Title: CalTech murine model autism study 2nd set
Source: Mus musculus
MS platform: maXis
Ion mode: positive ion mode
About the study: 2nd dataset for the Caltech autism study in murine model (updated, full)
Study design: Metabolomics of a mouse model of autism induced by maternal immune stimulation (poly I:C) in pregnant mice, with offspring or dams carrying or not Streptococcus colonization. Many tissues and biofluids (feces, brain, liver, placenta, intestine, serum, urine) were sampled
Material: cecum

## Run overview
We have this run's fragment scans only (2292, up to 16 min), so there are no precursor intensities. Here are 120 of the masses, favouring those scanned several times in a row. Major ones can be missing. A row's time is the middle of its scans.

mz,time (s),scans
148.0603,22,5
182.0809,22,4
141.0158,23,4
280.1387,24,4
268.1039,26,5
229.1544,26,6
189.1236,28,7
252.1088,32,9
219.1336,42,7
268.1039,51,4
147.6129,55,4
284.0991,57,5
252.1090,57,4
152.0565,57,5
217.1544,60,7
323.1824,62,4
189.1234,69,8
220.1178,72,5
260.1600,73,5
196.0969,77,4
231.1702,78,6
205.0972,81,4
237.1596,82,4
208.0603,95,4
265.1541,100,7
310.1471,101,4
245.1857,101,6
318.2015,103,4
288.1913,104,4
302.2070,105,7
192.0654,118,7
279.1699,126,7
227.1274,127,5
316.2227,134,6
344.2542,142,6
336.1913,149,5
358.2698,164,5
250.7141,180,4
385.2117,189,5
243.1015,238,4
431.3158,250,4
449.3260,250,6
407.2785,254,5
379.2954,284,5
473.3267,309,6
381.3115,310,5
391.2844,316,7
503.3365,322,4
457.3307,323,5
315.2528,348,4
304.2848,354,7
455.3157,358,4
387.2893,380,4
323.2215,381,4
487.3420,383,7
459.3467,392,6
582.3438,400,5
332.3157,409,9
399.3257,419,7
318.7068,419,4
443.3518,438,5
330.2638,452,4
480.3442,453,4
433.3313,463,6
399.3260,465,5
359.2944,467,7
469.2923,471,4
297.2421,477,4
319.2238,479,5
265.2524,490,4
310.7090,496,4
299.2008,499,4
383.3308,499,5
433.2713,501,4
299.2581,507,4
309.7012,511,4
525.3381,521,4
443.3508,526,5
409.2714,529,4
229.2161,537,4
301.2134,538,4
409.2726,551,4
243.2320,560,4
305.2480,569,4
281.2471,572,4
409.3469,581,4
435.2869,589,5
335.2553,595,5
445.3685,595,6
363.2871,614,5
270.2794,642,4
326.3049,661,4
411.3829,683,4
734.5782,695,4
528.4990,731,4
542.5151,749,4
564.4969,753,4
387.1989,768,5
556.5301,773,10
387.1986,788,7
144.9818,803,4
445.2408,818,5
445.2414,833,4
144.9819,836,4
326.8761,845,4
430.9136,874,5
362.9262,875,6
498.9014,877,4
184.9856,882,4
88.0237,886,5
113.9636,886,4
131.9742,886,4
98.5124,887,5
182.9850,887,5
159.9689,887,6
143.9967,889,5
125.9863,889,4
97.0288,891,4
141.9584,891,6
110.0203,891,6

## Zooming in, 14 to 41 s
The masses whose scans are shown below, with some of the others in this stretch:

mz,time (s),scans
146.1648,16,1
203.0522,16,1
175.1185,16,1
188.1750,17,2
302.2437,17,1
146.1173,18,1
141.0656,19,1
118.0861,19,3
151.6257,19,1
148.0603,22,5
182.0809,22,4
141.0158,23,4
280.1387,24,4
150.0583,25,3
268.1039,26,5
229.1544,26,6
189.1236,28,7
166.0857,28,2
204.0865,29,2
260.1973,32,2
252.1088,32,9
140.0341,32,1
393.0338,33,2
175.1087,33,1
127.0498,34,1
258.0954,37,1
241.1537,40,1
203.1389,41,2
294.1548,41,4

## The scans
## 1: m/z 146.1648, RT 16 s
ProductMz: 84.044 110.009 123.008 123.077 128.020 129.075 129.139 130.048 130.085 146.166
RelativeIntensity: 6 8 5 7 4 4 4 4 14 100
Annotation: Tentative composition C7H20N3+. A better scan would help confirm this.

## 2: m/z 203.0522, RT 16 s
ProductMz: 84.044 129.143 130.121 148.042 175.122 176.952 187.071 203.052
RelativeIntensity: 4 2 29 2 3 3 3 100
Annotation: Tentative composition C6H12NaO6+. A better scan would help confirm this.

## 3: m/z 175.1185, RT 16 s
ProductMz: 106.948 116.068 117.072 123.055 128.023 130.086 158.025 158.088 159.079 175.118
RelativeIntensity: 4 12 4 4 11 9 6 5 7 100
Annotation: Likely formula C6H14N4O2 ([M+H]+, ion C6H15N4O2+).

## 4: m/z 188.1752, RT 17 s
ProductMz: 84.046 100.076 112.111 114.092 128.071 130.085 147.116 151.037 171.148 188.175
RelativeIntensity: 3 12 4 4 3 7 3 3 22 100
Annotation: Likely formula C9H21N3O ([M+H]+, ion C9H22N3O+). Confidence 0.87.
Possible structures for C9H21N3O [M+H]+ (probability): N1-Acetylspermidine, CC(=O)NCCCNCCCCN 0.21 | N8-Acetylspermidine, CC(=O)NCCCCNCCCN 0.06 | 2,4-diamino-N-pentylbutanamide, CCCCCNC(=O)C(N)CCN 0.04 | not listed 0.69
Fragment ions: 100.076 C5H10NO+ (loss of C4H12N2) | 112.111 C7H14N+ (loss of C2H8N2O) | 114.092 C6H12NO+ (loss of C3H10N2) | 171.148 C9H19N2O+ (loss of NH3) | 188.175 C9H22N3O+ precursor

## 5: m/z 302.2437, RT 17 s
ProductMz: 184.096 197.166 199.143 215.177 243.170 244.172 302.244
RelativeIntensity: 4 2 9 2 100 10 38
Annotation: Tentative composition C15H32N3O3+. Confidence 0.64.
Fragment ions: 199.143 C10H19N2O2+ (loss of C5H13NO) | 243.170 C12H23N2O3+ (loss of C3H9N) | 302.244 C15H32N3O3+ precursor

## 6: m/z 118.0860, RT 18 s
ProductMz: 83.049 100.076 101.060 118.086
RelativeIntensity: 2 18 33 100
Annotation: Composition C5H12NO2+; not identified further. A better scan would help confirm this. Confidence 0.97.
Fragment ions: 83.049 C5H7O+ (loss of H2O + NH3) | 100.076 C5H10NO+ (loss of H2O) | 101.060 C5H9O2+ (loss of NH3) | 118.086 C5H12NO2+ precursor

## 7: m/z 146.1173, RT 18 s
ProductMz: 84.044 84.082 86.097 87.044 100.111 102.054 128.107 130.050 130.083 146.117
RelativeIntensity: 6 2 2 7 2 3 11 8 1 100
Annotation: Composition C7H16NO2+; not identified further. A better scan would help confirm this. Confidence 0.97.
Fragment ions: 84.044 C4H6NO+ | 84.082 C5H10N+ (loss of C2H6O2) | 86.097 C5H12N+ (loss of C2H4O2) | 87.044 C4H7O2+ (loss of C3H9N) | 100.111 C6H14N+ (loss of CH2O2) | 128.107 C7H14NO+ (loss of H2O) | 146.117 C7H16NO2+ precursor

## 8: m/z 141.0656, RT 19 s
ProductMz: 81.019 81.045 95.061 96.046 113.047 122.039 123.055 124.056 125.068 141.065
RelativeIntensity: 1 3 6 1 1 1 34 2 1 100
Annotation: Tentatively imidazole propionate, O=C(O)CCc1c[nH]cn1 (C6H8N2O2, [M+H]+). Confidence 0.52.
Possible structures for C6H8N2O2 [M+H]+ (probability): imidazole propionate, O=C(O)CCc1c[nH]cn1 0.52 | 2-(1,2-dihydropyrazin-2-yl)acetic acid, O=C(O)CC1C=NC=CN1 0.05 | not listed 0.43
Fragment ions: 81.045 C4H5N2+ (loss of C2H4O2) | 95.061 C5H7N2+ (loss of CH2O2) | 123.055 C6H7N2O+ (loss of H2O) | 141.065 C6H9N2O2+ precursor

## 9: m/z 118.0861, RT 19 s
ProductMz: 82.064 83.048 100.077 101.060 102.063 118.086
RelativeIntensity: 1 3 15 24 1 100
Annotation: Composition C5H12NO2+; not identified further. Confidence 1.00.
Fragment ions: 83.048 C5H7O+ (loss of H2O + NH3) | 100.077 C5H10NO+ (loss of H2O) | 101.060 C5H9O2+ (loss of NH3) | 118.086 C5H12NO2+ precursor

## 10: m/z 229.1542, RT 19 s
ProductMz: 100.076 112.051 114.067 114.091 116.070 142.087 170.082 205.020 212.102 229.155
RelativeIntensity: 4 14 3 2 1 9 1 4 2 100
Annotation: Tentative composition C11H21N2O3+. A better scan would help confirm this.

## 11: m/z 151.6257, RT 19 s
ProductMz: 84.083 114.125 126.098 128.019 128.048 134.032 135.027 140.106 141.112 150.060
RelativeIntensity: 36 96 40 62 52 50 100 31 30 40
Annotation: Formula: undetermined. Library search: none.

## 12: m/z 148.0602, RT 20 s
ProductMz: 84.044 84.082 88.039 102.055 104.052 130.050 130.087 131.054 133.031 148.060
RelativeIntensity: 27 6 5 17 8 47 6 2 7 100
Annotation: glutamic acid, NC(CCC(=O)O)C(=O)O; C5H9NO4, [M+H]+. No standard was run. Confidence 0.91.
Possible structures for C5H9NO4 [M+H]+ (probability): glutamic acid, NC(CCC(=O)O)C(=O)O 0.91 | not listed 0.09
Fragment ions: 84.044 C4H6NO+ (loss of CH2O2 + H2O) | 88.039 C3H6NO2+ (loss of C2H4O2) | 102.055 C4H8NO2+ (loss of CH2O2) | 130.050 C5H8NO3+ (loss of H2O) | 148.060 C5H10NO4+ precursor

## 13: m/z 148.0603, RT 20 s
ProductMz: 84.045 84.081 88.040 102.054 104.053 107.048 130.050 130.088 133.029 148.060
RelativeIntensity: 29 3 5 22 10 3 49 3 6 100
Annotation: glutamic acid, NC(CCC(=O)O)C(=O)O; C5H9NO4, [M+H]+. No standard was run. Confidence 0.91.
Possible structures for C5H9NO4 [M+H]+ (probability): glutamic acid, NC(CCC(=O)O)C(=O)O 0.91 | not listed 0.09
Fragment ions: 84.045 C4H6NO+ (loss of CH2O2 + H2O) | 88.040 C3H6NO2+ (loss of C2H4O2) | 102.054 C4H8NO2+ (loss of CH2O2) | 130.050 C5H8NO3+ (loss of H2O) | 148.060 C5H10NO4+ precursor

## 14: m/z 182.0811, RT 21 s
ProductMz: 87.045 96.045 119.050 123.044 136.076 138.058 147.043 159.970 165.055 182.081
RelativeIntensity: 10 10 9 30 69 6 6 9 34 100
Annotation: [M+H]+ of C9H11NO3. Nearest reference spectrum Tyrosine, NC(Cc1ccc(O)cc1)C(=O)O; the fit is partial, so an isomer is as likely.
Fragment ions: 119.050 C8H7O+ (loss of CH5NO2) | 123.044 C7H7O2+ (loss of C2H5NO) | 136.076 C8H10NO+ (loss of CH2O2) | 147.043 C9H7O2+ (loss of H2O + NH3) | 165.055 C9H9O3+ (loss of NH3) | 182.081 C9H12NO3+ precursor

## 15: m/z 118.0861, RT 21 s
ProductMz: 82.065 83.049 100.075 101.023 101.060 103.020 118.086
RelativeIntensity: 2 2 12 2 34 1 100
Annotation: Composition C5H12NO2+; not identified further. Confidence 1.00.
Fragment ions: 82.065 C5H8N+ (loss of 2 H2O) | 83.049 C5H7O+ (loss of H2O + NH3) | 100.075 C5H10NO+ (loss of H2O) | 101.060 C5H9O2+ (loss of NH3) | 118.086 C5H12NO2+ precursor

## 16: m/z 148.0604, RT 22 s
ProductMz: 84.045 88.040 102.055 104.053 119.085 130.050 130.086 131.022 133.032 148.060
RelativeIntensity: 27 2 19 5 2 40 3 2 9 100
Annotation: glutamic acid, NC(CCC(=O)O)C(=O)O; C5H9NO4, [M+H]+. No standard was run. Confidence 0.94.
Possible structures for C5H9NO4 [M+H]+ (probability): glutamic acid, NC(CCC(=O)O)C(=O)O 0.94 | not listed 0.06
Fragment ions: 84.045 C4H6NO+ (loss of CH2O2 + H2O) | 88.040 C3H6NO2+ (loss of C2H4O2) | 102.055 C4H8NO2+ (loss of CH2O2) | 130.050 C5H8NO3+ (loss of H2O) | 148.060 C5H10NO4+ precursor

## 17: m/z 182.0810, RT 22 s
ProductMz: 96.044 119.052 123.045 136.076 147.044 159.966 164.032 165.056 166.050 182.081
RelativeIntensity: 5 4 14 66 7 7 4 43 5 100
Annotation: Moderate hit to Tyrosine, c1(O)ccc(CC(N)C(=O)O)cc1; C9H11NO3 as [M+H]+. The formula is firmer than the structure.
Fragment ions: 123.045 C7H7O2+ (loss of C2H5NO) | 136.076 C8H10NO+ (loss of CH2O2) | 147.044 C9H7O2+ (loss of H2O + NH3) | 165.056 C9H9O3+ (loss of NH3) | 182.081 C9H12NO3+ precursor

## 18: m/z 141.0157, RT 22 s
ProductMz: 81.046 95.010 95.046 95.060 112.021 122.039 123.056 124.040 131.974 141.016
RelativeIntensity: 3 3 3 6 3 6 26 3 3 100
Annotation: Precursor loses CH2O2 to 95.010. Formula: undetermined. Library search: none.

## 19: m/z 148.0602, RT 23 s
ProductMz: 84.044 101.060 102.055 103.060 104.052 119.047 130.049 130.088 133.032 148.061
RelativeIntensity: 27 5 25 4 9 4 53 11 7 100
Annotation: Likely glutamic acid, NC(CCC(=O)O)C(=O)O (C5H9NO4, [M+H]+). A better scan would help confirm this. Confidence 0.88.
Possible structures for C5H9NO4 [M+H]+ (probability): glutamic acid, NC(CCC(=O)O)C(=O)O 0.88 | not listed 0.12
Fragment ions: 84.044 C4H6NO+ (loss of CH2O2 + H2O) | 102.055 C4H8NO2+ (loss of CH2O2) | 130.049 C5H8NO3+ (loss of H2O) | 148.061 C5H10NO4+ precursor

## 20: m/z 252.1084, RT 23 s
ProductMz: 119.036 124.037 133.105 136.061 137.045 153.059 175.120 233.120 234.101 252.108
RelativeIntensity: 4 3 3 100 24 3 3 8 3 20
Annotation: Tentatively Deoxyadenosine, Nc1ncnc2c1ncn2C1CC(O)C(CO)O1 (C10H13N5O3, [M+H]+). Confidence 0.57.
Possible structures for C10H13N5O3 [M+H]+ (probability): Deoxyadenosine, Nc1ncnc2c1ncn2C1CC(O)C(CO)O1 0.57 | 5'-deoxyadenosine, CC1OC(n2cnc3c(N)ncnc32)C(O)C1O 0.04 | cordycepin, Nc1ncnc2c1ncn2C1OC(CO)CC1O 0.04 | not listed 0.35
Fragment ions: 119.036 C5H3N4+ (loss of C5H11NO3) | 136.061 C5H6N5+ (loss of C5H8O3) | 137.045 C5H5N4O+ (loss of C5H9NO2) | 252.108 C10H14N5O3+ precursor

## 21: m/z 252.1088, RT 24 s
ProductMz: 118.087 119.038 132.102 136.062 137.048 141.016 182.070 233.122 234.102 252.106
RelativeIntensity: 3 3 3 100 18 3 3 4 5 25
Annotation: Likely formula C10H13N5O3 ([M+H]+, ion C10H14N5O3+). Confidence 0.95.
Possible structures for C10H13N5O3 [M+H]+ (probability): cordycepin, Nc1ncnc2c1ncn2C1OC(CO)CC1O 0.17 | Deoxyadenosine, Nc1ncnc2c1ncn2C1CC(O)C(CO)O1 0.03 | not listed 0.80
Fragment ions: 136.062 C5H6N5+ (loss of C5H8O3) | 137.048 C7H7NO2+•

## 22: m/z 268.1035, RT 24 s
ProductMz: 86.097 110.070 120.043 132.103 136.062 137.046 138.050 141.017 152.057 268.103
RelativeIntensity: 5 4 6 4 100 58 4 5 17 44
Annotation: Likely Adenosine, Nc1ncnc2c1ncn2C1OC(CO)C(O)C1O (C10H13N5O4, [M+H]+). Confidence 0.78.
Possible structures for C10H13N5O4 [M+H]+ (probability): Adenosine, Nc1ncnc2c1ncn2C1OC(CO)C(O)C1O 0.78 | not listed 0.22
Fragment ions: 110.070 C5H8N3+ (loss of C5H6N2O4) | 136.062 C5H6N5+ protonated adenine | 137.046 C5H5N4O+ (loss of C5H9NO3) | 152.057 C5H6N5O+ (loss of C5H8O3) | 268.103 C10H14N5O4+ precursor

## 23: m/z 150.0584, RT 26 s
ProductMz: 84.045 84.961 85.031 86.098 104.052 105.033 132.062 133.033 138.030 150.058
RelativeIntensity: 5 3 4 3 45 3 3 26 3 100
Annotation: Likely Methionine, CSCCC(N)C(=O)O (C5H11NO2S, [M+H]+). A better scan would help confirm this. Confidence 0.81.
Possible structures for C5H11NO2S [M+H]+ (probability): Methionine, CSCCC(N)C(=O)O 0.81 | not listed 0.19
Fragment ions: 84.045 C4H6NO+ | 104.052 C4H10NS+ (loss of CH2O2) | 133.033 C5H9O2S+ (loss of NH3) | 150.058 C5H12NO2S+ precursor

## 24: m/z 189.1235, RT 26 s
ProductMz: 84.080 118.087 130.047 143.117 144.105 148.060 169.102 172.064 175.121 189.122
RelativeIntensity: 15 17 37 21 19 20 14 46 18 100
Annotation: Likely formula C8H16N2O3 ([M+H]+, ion C8H17N2O3+).

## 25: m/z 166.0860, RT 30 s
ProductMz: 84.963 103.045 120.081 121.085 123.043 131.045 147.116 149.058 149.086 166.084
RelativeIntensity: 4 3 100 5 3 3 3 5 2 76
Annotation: Precursor loses CH2O2 to 120.081. By mass alone: 120.081 C8H10N+. Ranked ion formulas (unconfirmed): C9H12NO2+, score 0.92. If right, neutral C9H11NO2, [M+H]+. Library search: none.

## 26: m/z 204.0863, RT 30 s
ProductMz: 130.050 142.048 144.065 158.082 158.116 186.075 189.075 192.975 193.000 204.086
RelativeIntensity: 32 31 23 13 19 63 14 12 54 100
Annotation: Composition C8H14NO5+; not identified further.

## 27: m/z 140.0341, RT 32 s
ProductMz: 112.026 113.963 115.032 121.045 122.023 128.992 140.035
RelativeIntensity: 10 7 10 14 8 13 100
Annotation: Likely formula C6H5NO3 ([M+H]+, ion C6H6NO3+).

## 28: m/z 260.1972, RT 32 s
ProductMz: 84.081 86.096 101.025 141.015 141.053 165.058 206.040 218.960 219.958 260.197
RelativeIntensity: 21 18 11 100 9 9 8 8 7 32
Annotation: Tentative composition C12H26N3O3+. A better scan would help confirm this.

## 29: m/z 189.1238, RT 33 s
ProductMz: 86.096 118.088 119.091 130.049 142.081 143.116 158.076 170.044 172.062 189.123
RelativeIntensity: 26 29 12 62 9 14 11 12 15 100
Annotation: Likely formula C8H16N2O3 ([M+H]+, ion C8H17N2O3+). Confidence 0.96.
Fragment ions: 86.096 C5H12N+ (loss of C3H5NO3) | 118.088 C5H12NO2+ (loss of C3H5NO) | 130.049 C5H8NO3+ (loss of C3H9N) | 189.123 C8H17N2O3+ precursor

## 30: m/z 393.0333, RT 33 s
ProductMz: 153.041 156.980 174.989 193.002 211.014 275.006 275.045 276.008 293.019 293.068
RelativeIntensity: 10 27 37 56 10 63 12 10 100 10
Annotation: Reads as metal adduct ion. Confidence 0.52.

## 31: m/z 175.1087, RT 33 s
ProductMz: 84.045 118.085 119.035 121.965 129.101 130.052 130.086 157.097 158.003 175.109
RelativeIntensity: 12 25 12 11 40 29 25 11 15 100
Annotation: Precursor loses H2O to 157.097, CH3NO to 130.086, C3H9NO2 to 84.045. By mass alone: 84.045 C4H6NO+. Formula: undetermined. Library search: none.

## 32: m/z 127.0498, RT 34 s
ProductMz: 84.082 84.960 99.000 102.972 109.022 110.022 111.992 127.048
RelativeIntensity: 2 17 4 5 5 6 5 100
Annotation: Precursor loses NH3 to 110.022. Formula: undetermined. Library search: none.

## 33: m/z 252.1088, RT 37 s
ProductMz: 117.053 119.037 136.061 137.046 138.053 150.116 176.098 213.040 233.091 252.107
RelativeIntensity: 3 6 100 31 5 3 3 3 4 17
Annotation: Tentatively Deoxyadenosine, Nc1ncnc2c1ncn2C1CC(O)C(CO)O1 (C10H13N5O3, [M+H]+). Confidence 0.57.
Possible structures for C10H13N5O3 [M+H]+ (probability): Deoxyadenosine, Nc1ncnc2c1ncn2C1CC(O)C(CO)O1 0.57 | 5'-deoxyadenosine, CC1OC(n2cnc3c(N)ncnc32)C(O)C1O 0.04 | cordycepin, Nc1ncnc2c1ncn2C1OC(CO)CC1O 0.04 | not listed 0.35
Fragment ions: 136.061 C5H6N5+ (loss of C5H8O3) | 137.046 C5H5N4O+ (loss of C5H9NO2) | 252.107 C10H14N5O3+ precursor

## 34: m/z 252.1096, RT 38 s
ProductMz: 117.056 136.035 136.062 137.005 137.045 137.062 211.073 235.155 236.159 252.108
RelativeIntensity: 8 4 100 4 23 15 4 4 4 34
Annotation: Tentatively Deoxyadenosine, Nc1ncnc2c1ncn2C1CC(O)C(CO)O1 (C10H13N5O3, [M+H]+). A better scan would help confirm this. Confidence 0.50.
Possible structures for C10H13N5O3 [M+H]+ (probability): Deoxyadenosine, Nc1ncnc2c1ncn2C1CC(O)C(CO)O1 0.50 | cordycepin, Nc1ncnc2c1ncn2C1OC(CO)CC1O 0.09 | 5'-deoxyadenosine, CC1OC(n2cnc3c(N)ncnc32)C(O)C1O 0.06 | not listed 0.35
Fragment ions: 117.056 C5H9O3+ (loss of C5H5N5) | 136.062 C5H6N5+ (loss of C5H8O3) | 137.045 C5H5N4O+ (loss of C5H9NO2) | 252.108 C10H14N5O3+ precursor

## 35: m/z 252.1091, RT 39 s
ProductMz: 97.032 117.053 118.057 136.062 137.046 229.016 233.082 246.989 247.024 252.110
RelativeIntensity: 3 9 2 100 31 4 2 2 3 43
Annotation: Tentatively Deoxyadenosine, Nc1ncnc2c1ncn2C1CC(O)C(CO)O1 (C10H13N5O3, [M+H]+). A better scan would help confirm this. Confidence 0.56.
Possible structures for C10H13N5O3 [M+H]+ (probability): Deoxyadenosine, Nc1ncnc2c1ncn2C1CC(O)C(CO)O1 0.56 | 5'-deoxyadenosine, CC1OC(n2cnc3c(N)ncnc32)C(O)C1O 0.04 | cordycepin, Nc1ncnc2c1ncn2C1OC(CO)CC1O 0.03 | not listed 0.37
Fragment ions: 136.062 C5H6N5+ (loss of C5H8O3) | 137.046 C5H5N4O+ (loss of C5H9NO2) | 252.110 C10H14N5O3+ precursor

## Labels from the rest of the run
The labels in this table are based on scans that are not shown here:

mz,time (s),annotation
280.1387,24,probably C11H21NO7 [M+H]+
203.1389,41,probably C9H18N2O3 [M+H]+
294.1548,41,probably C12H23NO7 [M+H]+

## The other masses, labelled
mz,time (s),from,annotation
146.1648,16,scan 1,tentatively C7H20N3+
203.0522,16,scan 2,tentatively C6H12NaO6+
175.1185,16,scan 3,probably C6H14N4O2 [M+H]+
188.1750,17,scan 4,probably C9H21N3O [M+H]+
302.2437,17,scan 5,tentatively C15H32N3O3+
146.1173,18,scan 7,probably C7H16NO2+
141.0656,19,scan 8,"tentatively imidazole propionate, C6H8N2O2 [M+H]+"
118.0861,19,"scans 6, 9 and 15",probably C5H12NO2+
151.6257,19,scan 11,unknown
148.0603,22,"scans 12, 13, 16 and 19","glutamic acid, C5H9NO4 [M+H]+"
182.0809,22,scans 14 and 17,"tentatively Tyrosine or an isomer, C9H11NO3 [M+H]+"
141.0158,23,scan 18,unknown
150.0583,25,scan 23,"likely Methionine, C5H11NO2S [M+H]+"
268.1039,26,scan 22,"likely Adenosine, C10H13N5O4 [M+H]+"
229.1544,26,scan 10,tentatively C11H21N2O3+
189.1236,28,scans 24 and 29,probably C8H16N2O3 [M+H]+
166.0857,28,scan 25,unknown
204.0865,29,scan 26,probably C8H14NO5+
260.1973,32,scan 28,tentatively C12H26N3O3+
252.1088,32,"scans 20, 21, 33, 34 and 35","tentatively Deoxyadenosine, C10H13N5O3 [M+H]+"
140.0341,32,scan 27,probably C6H5NO3 [M+H]+
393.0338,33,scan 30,probably a metal adduct ion
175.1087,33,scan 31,unknown
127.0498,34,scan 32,unknown
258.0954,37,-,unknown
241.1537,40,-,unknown